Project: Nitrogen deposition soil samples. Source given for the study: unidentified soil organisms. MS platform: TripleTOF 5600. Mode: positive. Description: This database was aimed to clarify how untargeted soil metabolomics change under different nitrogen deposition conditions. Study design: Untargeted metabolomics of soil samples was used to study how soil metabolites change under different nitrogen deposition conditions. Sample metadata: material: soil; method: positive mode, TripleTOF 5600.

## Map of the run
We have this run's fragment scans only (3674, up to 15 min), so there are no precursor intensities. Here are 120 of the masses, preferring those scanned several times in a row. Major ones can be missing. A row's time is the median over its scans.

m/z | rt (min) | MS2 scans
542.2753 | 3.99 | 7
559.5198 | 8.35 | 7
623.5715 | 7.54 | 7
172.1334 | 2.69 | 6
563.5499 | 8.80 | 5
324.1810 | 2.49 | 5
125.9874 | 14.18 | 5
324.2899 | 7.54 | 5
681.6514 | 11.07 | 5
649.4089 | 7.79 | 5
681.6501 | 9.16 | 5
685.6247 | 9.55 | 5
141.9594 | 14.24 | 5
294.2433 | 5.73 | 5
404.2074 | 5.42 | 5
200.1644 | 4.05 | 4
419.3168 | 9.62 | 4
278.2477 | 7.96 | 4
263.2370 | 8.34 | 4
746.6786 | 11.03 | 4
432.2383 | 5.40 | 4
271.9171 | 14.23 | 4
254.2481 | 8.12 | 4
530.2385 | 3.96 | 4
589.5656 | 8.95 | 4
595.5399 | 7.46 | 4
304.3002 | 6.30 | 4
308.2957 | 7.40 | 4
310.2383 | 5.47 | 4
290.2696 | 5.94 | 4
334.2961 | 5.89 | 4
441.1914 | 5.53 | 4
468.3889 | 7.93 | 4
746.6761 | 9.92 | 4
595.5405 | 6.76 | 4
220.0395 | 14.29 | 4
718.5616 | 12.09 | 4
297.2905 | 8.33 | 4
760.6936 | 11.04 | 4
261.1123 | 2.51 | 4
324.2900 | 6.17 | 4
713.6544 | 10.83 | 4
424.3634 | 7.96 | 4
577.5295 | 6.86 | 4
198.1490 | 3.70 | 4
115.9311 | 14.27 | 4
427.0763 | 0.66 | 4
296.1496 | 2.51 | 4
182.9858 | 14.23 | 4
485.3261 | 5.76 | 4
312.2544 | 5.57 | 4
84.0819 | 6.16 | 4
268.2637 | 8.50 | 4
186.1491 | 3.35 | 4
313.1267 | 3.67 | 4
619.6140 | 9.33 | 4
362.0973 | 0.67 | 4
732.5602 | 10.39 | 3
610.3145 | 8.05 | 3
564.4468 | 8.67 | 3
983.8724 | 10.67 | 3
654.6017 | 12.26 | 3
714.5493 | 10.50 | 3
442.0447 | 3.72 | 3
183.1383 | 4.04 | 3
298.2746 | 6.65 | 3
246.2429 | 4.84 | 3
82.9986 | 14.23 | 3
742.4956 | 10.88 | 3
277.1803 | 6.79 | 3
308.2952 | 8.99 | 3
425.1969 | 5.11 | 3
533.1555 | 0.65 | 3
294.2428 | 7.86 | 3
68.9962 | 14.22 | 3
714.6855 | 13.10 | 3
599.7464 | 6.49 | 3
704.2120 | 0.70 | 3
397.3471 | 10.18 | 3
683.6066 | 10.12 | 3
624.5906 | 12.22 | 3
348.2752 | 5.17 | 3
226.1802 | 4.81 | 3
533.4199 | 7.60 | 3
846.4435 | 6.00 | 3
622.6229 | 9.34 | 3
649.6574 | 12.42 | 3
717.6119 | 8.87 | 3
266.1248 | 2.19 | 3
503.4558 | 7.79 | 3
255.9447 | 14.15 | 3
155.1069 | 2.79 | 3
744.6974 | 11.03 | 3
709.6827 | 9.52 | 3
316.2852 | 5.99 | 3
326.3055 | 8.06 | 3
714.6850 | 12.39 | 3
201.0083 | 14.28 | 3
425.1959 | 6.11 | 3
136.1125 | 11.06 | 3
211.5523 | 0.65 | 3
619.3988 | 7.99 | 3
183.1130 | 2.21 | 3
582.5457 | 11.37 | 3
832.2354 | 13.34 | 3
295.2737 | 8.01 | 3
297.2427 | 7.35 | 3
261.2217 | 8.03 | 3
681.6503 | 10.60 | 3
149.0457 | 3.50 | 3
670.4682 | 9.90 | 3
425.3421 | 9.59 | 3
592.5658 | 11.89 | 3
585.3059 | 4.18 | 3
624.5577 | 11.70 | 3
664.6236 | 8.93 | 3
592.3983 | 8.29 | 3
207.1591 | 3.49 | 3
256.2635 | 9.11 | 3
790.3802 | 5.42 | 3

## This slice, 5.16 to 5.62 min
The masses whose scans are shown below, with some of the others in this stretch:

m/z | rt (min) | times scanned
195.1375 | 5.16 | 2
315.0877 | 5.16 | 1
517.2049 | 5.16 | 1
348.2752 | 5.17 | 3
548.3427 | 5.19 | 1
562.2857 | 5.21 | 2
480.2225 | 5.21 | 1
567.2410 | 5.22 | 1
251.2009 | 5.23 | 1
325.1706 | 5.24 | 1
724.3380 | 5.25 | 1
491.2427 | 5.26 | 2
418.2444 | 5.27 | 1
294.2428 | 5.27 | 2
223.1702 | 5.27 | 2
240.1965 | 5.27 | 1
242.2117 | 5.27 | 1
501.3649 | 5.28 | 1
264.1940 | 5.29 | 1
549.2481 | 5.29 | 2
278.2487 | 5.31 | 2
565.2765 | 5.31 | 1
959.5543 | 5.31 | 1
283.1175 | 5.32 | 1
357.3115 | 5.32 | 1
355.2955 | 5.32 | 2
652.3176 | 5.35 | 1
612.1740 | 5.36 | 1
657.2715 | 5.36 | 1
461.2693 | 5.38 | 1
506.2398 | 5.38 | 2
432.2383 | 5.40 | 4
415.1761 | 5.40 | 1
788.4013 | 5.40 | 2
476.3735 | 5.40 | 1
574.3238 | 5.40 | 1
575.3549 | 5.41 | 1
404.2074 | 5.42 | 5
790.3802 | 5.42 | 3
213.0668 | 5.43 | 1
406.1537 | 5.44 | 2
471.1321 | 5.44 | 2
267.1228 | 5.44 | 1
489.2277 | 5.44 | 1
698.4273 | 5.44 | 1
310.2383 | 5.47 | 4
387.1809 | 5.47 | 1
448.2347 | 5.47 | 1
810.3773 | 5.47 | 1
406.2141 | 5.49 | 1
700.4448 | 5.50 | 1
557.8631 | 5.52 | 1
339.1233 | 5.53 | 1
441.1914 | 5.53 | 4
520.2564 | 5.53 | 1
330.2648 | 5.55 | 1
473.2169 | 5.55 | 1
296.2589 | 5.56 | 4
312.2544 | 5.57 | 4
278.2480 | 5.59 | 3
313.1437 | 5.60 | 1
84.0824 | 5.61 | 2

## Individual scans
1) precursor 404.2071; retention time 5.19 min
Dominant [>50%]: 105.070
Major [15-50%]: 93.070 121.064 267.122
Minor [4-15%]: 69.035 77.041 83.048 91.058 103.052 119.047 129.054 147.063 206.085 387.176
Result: Ion formula C22H30NO6+; adduct and structure open.
Assigned peaks: 267.122: C14H19O5+ (loss of C8H11NO); 129.054: C6H9O3+; 121.064: C8H9O+; 105.070: C8H9+; 93.070: C7H9+; 83.048: C5H7O+; 69.035: C4H5O+

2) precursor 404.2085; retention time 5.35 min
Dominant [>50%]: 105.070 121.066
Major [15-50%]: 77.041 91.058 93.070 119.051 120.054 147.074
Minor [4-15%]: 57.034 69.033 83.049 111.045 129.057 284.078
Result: Likely formula C22H26O6 ([M+NH4]+, ion C22H30NO6+).
Candidates for C22H26O6 [M+NH4]+, with the chance of each: Cc1ccc(C2OC3COC(c4ccc(C)cc4)OC3C(C(O)CO)O2)cc1: 0.47; Cc1ccc(C2OCC(C(O)C(O)C3COC(c4ccc(C)cc4)O3)O2)cc1: 0.09; Cc1ccccc1C1OC2COC(c3ccccc3C)OC2C(C(O)CO)O1: 0.04; Cc1ccc(C2OCC(C3OC(c4ccc(C)cc4)OC3C(O)CO)O2)cc1: 0.03; other: 0.37
Assigned peaks: 121.066: C8H9O+; 119.051: C8H7O+; 111.045: C6H7O2+; 105.070: C8H9+; 93.070: C7H9+; 83.049: C5H7O+; 69.033: C4H5O+; 57.034: C3H5O+

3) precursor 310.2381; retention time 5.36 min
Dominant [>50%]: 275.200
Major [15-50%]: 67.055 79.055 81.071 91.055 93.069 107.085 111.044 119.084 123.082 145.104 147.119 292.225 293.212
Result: Ion formula C18H32NO3+; adduct and structure open.
Assigned peaks: 293.212: C18H29O3+ (loss of NH3); 292.225: C18H30NO2+ (loss of H2O); 275.200: C18H27O2+ (loss of H2O + NH3); 147.119: C11H15+ (loss of C7H17NO3); 123.082: C8H11O+ (loss of C10H21NO2); 111.044: C6H7O2+ (loss of C12H25NO); 107.085: C8H11+; 93.069: C7H9+; 91.055: C7H7+; 81.071: C6H9+; 79.055: C6H7+; 67.055: C5H7+

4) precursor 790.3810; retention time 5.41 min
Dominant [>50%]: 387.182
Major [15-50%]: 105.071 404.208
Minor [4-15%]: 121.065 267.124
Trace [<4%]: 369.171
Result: Appears at about the same time as scan 2, and together they fit one molecule, C22H26O6, as [M+NH4]+ there and [2M+NH4]+ here. That would make the ion C44H56NO12+.
Assigned peaks: 404.208: C22H30NO6+; 387.182: C22H27O6+; 267.124: C14H19O5+; 121.065: C8H9O+; 105.071: C8H9+

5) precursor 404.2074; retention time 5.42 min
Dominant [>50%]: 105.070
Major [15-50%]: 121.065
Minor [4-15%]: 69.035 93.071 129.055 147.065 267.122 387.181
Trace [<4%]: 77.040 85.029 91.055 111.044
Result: Ion formula C22H30NO6+; adduct and structure open.
Assigned peaks: 387.181: C22H27O6+ (loss of NH3); 267.122: C14H19O5+ (loss of C8H11NO); 147.065: C6H11O4+; 129.055: C6H9O3+; 121.065: C8H9O+; 105.070: C8H9+; 93.071: C7H9+; 69.035: C4H5O+

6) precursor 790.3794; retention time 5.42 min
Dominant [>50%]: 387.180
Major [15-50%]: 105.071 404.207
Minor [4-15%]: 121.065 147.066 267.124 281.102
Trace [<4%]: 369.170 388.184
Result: Appears at about the same time as scan 2, and the two masses fit one molecule, C22H26O6, as [M+NH4]+ there and [2M+NH4]+ here. The ion is then C44H56NO12+.
Assigned peaks: 404.207: C22H30NO6+; 387.180: C22H27O6+; 281.102: C14H17O6+; 267.124: C14H19O5+; 147.066: C6H11O4+; 121.065: C8H9O+; 105.071: C8H9+

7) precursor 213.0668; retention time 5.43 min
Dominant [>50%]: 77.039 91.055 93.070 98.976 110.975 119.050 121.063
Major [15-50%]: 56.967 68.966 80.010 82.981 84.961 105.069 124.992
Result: By mass alone: 93.070 C7H9+, 91.055 C7H7+, 77.039 C6H5+. No formula scored well. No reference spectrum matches.

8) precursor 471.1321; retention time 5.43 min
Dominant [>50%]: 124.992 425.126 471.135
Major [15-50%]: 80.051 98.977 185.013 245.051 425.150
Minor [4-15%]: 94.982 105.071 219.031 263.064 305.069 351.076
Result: Mass differences fit CH2O2 to 425.126. By mass alone: 105.071 C8H9+. No formula scored well. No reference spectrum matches.

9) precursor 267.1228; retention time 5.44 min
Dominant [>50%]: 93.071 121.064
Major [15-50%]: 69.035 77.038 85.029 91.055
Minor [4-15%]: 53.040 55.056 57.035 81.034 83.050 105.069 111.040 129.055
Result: Ion formula C14H19O5+; adduct and structure open.
Candidates for C14H20O6 [M+H-H2O]+, with the chance of each: Cc1ccc(C2OC(CO)C(O)C(C(O)CO)O2)cc1: 0.06; Cc1ccc(C2OCC(O)C(C(O)C(O)CO)O2)cc1: 0.06; other: 0.88
Assigned peaks: 129.055: C6H9O3+ (loss of C8H10O2); 121.064: C8H9O+ (loss of C6H10O4); 105.069: C8H9+ (loss of C6H10O5); 93.071: C7H9+ (loss of C7H10O5); 91.055: C7H7+ (loss of C7H12O5); 85.029: C4H5O2+ (loss of C10H14O3); 83.050: C5H7O+ (loss of C9H12O4); 81.034: C5H5O+ (loss of C9H14O4); 77.038: C6H5+ (loss of C8H14O5); 69.035: C4H5O+ (loss of C10H14O4); 57.035: C3H5O+; 55.056: C4H7+; 53.040: C4H5+

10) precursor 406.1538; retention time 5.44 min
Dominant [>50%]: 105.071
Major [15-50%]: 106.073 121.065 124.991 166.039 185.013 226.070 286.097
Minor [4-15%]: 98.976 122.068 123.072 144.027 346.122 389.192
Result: By mass alone: 105.071 C8H9+. No formula scored well. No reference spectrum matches.

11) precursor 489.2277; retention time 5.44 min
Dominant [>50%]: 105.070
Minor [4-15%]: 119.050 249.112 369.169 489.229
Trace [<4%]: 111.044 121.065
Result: Candidate ion formulas, none certain: C30H33O6+ 0.24. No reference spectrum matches.

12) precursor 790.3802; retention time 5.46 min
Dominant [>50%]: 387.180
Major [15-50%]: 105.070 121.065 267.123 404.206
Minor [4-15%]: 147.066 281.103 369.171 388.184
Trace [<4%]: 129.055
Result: Comes out with scan 2, and together they fit one molecule, C22H26O6, as [M+NH4]+ there and [2M+NH4]+ here. The ion is then C44H56NO12+.
Assigned peaks: 404.206: C22H30NO6+; 387.180: C22H27O6+; 369.171: C22H25O5+; 281.103: C14H17O6+; 267.123: C14H19O5+; 147.066: C6H11O4+; 121.065: C8H9O+; 105.070: C8H9+

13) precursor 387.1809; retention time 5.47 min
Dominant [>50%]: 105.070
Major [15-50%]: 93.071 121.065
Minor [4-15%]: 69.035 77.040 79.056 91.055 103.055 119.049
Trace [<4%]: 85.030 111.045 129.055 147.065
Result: Elutes with scan 2, and together they fit one molecule, C22H26O6, as [M+NH4]+ there and [M+H]+ here. So this ion is probably C22H27O6+.
Candidates for C22H26O6 [M+H]+, with the chance of each: Cc1ccc(C2OC3COC(c4ccc(C)cc4)OC3C(C(O)CO)O2)cc1: 0.34; Cc1ccccc1C1(C)OC2COC(c3ccccc3)OC2C(C(O)CO)O1: 0.11; Cc1ccc(C2OCC(C(O)C(O)C3COC(c4ccc(C)cc4)O3)O2)cc1: 0.06; CC1(c2ccccc2)OC2COC(C)(c3ccccc3)OC2C(C(O)CO)O1: 0.05; Cc1ccc(C2OCC(C3OC(c4ccc(C)cc4)OC3C(O)CO)O2)cc1: 0.04; other: 0.40
Assigned peaks: 121.065: C8H9O+; 119.049: C8H7O+; 105.070: C8H9+; 103.055: C8H7+; 93.071: C7H9+; 91.055: C7H7+; 79.056: C6H7+; 77.040: C6H5+; 69.035: C4H5O+

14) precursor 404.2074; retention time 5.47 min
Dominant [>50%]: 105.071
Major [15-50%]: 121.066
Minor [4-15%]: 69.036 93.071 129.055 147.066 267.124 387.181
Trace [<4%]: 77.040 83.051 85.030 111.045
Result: Ion formula C22H30NO6+; adduct and structure open.
Assigned peaks: 387.181: C22H27O6+ (loss of NH3); 267.124: C14H19O5+ (loss of C8H11NO); 147.066: C6H11O4+; 129.055: C6H9O3+; 121.066: C8H9O+; 105.071: C8H9+; 93.071: C7H9+

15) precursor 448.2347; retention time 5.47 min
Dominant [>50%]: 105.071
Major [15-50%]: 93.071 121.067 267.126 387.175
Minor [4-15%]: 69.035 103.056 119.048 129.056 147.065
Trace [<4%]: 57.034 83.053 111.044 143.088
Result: By mass alone: 105.071 C8H9+, 93.071 C7H9+, 69.035 C4H5O+. No formula scored well. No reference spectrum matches.

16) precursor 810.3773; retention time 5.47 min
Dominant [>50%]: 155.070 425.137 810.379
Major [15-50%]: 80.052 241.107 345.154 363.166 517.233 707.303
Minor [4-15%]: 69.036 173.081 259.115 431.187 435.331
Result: Tentative composition C36H60NO19+. This scan alone may not settle the call.
Assigned peaks: 810.379: C36H60NO19+ precursor; 517.233: C24H37O12+; 431.187: C27H27O5+; 363.166: C16H27O9+; 345.154: C16H25O8+; 241.107: C12H17O5+; 173.081: C8H13O4+; 155.070: C8H11O3+

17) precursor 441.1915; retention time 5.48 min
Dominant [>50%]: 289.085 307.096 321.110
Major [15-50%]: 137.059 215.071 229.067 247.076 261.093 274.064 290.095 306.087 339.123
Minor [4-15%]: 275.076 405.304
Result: Likely formula C25H28O7 ([M+H]+, ion C25H29O7+).
Candidates for C25H28O7 [M+H]+, with the chance of each: COc1cc(C2Oc3c(OC)cc(C=CC=O)cc3C2COC(=O)CC(C)C)ccc1O: 0.46; other: 0.54
Assigned peaks: 339.123: C20H19O5+ (loss of C5H10O2); 321.110: C20H17O4+ (loss of C5H12O3); 307.096: C19H15O4+ (loss of C6H14O3); 261.093: C18H13O2+ (loss of C7H16O5); 247.076: C17H11O2+ (loss of C8H18O5); 229.067: C17H9O+; 215.071: C13H11O3+; 137.059: C8H9O2+

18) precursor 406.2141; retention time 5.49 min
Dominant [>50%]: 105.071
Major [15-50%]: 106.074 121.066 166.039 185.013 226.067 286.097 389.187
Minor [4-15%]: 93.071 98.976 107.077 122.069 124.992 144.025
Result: Tentative composition C22H30NO6+. The selected precursor is its M+2 isotope peak.

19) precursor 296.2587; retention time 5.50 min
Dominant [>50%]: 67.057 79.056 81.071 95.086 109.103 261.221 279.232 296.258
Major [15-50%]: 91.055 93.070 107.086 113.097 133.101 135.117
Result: Ion formula C18H34NO2+; adduct and structure open.
Assigned peaks: 296.258: C18H34NO2+ precursor; 279.232: C18H31O2+ (loss of NH3); 261.221: C18H29O+ (loss of H2O + NH3); 135.117: C10H15+ (loss of C8H19NO2); 133.101: C10H13+; 113.097: C7H13O+ (loss of C11H21NO); 109.103: C8H13+ (loss of C10H21NO2); 107.086: C8H11+ (loss of C10H23NO2); 95.086: C7H11+; 93.070: C7H9+; 91.055: C7H7+; 81.071: C6H9+; 79.056: C6H7+

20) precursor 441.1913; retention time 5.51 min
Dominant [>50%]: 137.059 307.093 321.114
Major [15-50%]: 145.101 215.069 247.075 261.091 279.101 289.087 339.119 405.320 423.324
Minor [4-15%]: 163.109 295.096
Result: Tentative composition C25H29O7+.
Candidates for C25H28O7 [M+H]+, with the chance of each: COc1cc(C2Oc3c(OC)cc(C=CC=O)cc3C2COC(=O)CC(C)C)ccc1O: 0.38; other: 0.62
Assigned peaks: 321.114: C20H17O4+ (loss of C5H12O3); 295.096: C18H15O4+ (loss of C7H14O3); 279.101: C18H15O3+ (loss of C7H14O4); 261.091: C18H13O2+ (loss of C7H16O5); 247.075: C17H11O2+ (loss of C8H18O5); 215.069: C13H11O3+; 145.101: C11H13+; 137.059: C8H9O2+

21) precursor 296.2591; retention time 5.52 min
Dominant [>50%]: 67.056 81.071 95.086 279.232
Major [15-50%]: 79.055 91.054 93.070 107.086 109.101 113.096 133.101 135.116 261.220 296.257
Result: Ion formula C18H34NO2+; adduct and structure open.
Assigned peaks: 296.257: C18H34NO2+ precursor; 279.232: C18H31O2+ (loss of NH3); 261.220: C18H29O+ (loss of H2O + NH3); 135.116: C10H15+ (loss of C8H19NO2); 133.101: C10H13+; 113.096: C7H13O+ (loss of C11H21NO); 109.101: C8H13+ (loss of C10H21NO2); 107.086: C8H11+ (loss of C10H23NO2); 95.086: C7H11+; 93.070: C7H9+; 91.054: C7H7+; 81.071: C6H9+; 79.055: C6H7+

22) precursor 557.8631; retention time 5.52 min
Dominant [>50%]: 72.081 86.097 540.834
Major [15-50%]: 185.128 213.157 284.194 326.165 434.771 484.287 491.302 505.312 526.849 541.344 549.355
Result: Mass differences fit NH3 to 540.834. By mass alone: 86.097 C5H12N+, 72.081 C4H10N+. No formula scored well. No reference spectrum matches.

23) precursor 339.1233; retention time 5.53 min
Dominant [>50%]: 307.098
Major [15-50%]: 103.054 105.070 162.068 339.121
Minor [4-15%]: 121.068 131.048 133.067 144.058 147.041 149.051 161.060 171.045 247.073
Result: Ion formula C20H19O5+; adduct and structure open. May be an in-source fragment.
Assigned peaks: 339.121: C20H19O5+ precursor; 307.098: C19H15O4+ (loss of CH4O); 171.045: C11H7O2+ (loss of C9H12O3); 161.060: C10H9O2+ (loss of C10H10O3); 133.067: C9H9O+; 131.048: C9H7O+; 105.070: C8H9+; 103.054: C8H7+

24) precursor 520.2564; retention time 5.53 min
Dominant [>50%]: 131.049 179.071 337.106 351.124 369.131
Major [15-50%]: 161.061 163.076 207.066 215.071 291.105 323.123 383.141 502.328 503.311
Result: Ion formula C27H38NO9+; adduct and structure open. This scan alone may not settle the call.

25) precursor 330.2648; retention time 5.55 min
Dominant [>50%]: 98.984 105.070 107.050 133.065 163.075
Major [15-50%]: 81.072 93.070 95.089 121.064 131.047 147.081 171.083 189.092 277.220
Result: Tentative composition C18H36NO4+.
Assigned peaks: 277.220: C18H29O2+ (loss of 2 H2O + NH3); 163.075: C10H11O2+; 147.081: C10H11O+; 133.065: C9H9O+; 121.064: C8H9O+; 107.050: C7H7O+; 105.070: C8H9+; 93.070: C7H9+

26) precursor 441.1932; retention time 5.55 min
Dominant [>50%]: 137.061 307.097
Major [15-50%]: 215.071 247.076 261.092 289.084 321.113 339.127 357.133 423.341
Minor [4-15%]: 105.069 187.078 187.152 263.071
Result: Likely formula C25H28O7 ([M+H]+, ion C25H29O7+).
Candidates for C25H28O7 [M+H]+, with the chance of each: COc1cc(C2Oc3c(OC)cc(C=CC=O)cc3C2COC(=O)CC(C)C)ccc1O: 0.38; other: 0.62
Assigned peaks: 357.133: C20H21O6+ (loss of C5H8O); 321.113: C20H17O4+ (loss of C5H12O3); 307.097: C19H15O4+ (loss of C6H14O3); 263.071: C17H11O3+ (loss of C8H18O4); 261.092: C18H13O2+ (loss of C7H16O5); 247.076: C17H11O2+ (loss of C8H18O5); 215.071: C13H11O3+; 137.061: C8H9O2+; 105.069: C8H9+

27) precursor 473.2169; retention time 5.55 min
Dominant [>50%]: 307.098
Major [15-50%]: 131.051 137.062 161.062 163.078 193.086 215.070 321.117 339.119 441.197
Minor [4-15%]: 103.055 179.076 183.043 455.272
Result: Tentative composition C26H33O8+. This ion alone may not settle the call. Some main peaks are unassigned, so the spectrum may be mixed.

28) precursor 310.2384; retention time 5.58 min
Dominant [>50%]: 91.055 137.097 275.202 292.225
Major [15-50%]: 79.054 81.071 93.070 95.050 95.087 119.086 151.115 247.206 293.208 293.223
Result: Ion formula C18H32NO3+; adduct and structure open.
Assigned peaks: 275.202: C18H27O2+ (loss of H2O + NH3); 247.206: C17H27O+ (loss of CH5NO2); 137.097: C9H13O+ (loss of C9H19NO2); 119.086: C9H11+ (loss of C9H21NO3); 95.087: C7H11+; 95.050: C6H7O+; 93.070: C7H9+; 91.055: C7H7+; 81.071: C6H9+; 79.054: C6H7+

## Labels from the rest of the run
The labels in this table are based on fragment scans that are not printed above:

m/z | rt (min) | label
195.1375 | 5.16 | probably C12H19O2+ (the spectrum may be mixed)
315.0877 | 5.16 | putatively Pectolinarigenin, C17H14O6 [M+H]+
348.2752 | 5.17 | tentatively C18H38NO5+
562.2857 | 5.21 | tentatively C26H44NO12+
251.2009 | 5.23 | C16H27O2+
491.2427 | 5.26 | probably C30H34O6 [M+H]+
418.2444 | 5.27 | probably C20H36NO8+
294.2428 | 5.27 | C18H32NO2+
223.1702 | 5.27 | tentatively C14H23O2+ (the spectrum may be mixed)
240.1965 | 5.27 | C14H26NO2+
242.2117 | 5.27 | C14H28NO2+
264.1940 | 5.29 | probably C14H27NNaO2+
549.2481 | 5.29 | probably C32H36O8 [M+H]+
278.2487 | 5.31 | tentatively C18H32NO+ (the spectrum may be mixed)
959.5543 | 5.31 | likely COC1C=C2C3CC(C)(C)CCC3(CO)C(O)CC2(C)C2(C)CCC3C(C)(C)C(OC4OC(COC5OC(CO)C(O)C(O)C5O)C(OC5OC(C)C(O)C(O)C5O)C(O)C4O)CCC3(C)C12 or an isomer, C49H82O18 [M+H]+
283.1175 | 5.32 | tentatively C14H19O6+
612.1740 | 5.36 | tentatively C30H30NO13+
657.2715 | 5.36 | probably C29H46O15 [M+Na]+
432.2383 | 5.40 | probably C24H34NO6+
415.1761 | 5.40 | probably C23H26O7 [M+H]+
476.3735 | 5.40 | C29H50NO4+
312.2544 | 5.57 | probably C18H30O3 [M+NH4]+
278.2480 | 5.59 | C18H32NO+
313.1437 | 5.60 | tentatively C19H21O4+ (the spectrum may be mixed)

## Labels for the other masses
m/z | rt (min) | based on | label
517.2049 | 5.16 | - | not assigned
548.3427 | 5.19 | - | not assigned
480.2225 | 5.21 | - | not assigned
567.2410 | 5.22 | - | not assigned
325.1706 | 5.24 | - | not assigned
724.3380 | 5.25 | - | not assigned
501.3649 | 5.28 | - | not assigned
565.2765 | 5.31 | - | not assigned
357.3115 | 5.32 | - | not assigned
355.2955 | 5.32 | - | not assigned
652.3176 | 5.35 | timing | probably [M+NH4]+ of the molecule that gives 657.2715 (C29H46O15)
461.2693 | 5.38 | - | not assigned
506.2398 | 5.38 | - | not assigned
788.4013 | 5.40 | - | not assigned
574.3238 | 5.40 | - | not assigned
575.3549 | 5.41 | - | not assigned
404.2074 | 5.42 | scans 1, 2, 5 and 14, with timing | probably [M+NH4]+ of the molecule that gives 387.1809 (C22H26O6)
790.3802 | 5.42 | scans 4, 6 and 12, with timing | probably [2M+NH4]+ of the molecule that gives 387.1809 (C22H26O6)
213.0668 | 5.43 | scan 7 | not assigned
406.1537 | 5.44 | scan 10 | not assigned
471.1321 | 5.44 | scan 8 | not assigned
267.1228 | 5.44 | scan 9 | C14H19O5+
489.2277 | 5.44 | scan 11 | not assigned
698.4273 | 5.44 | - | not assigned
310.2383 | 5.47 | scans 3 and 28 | C18H32NO3+
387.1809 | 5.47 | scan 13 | probably C22H26O6 [M+H]+
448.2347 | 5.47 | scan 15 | not assigned
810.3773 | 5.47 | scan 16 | tentatively C36H60NO19+
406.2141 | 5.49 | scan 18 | perhaps an isotope peak of C22H30NO6+
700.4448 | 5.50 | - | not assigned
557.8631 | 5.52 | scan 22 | not assigned
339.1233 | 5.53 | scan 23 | C20H19O5+
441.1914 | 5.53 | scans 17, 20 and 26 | probably C25H28O7 [M+H]+
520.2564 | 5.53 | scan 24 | probably C27H38NO9+
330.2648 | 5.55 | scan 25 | tentatively C18H36NO4+
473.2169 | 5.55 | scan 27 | tentatively C26H33O8+ (the spectrum may be mixed)
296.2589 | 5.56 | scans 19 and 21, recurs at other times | C18H34NO2+ (perhaps background, or a peak's tail)
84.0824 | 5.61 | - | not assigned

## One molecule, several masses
- At 5.36 min, 2 masses probably come from one molecule, C29H46O15: 657.2715 [M+Na]+ and 652.3176 [M+NH4]+.
- At 5.47 min, 3 masses probably come from one molecule, C22H26O6: 387.1809 [M+H]+, 404.2074 [M+NH4]+ and 790.3802 [2M+NH4]+.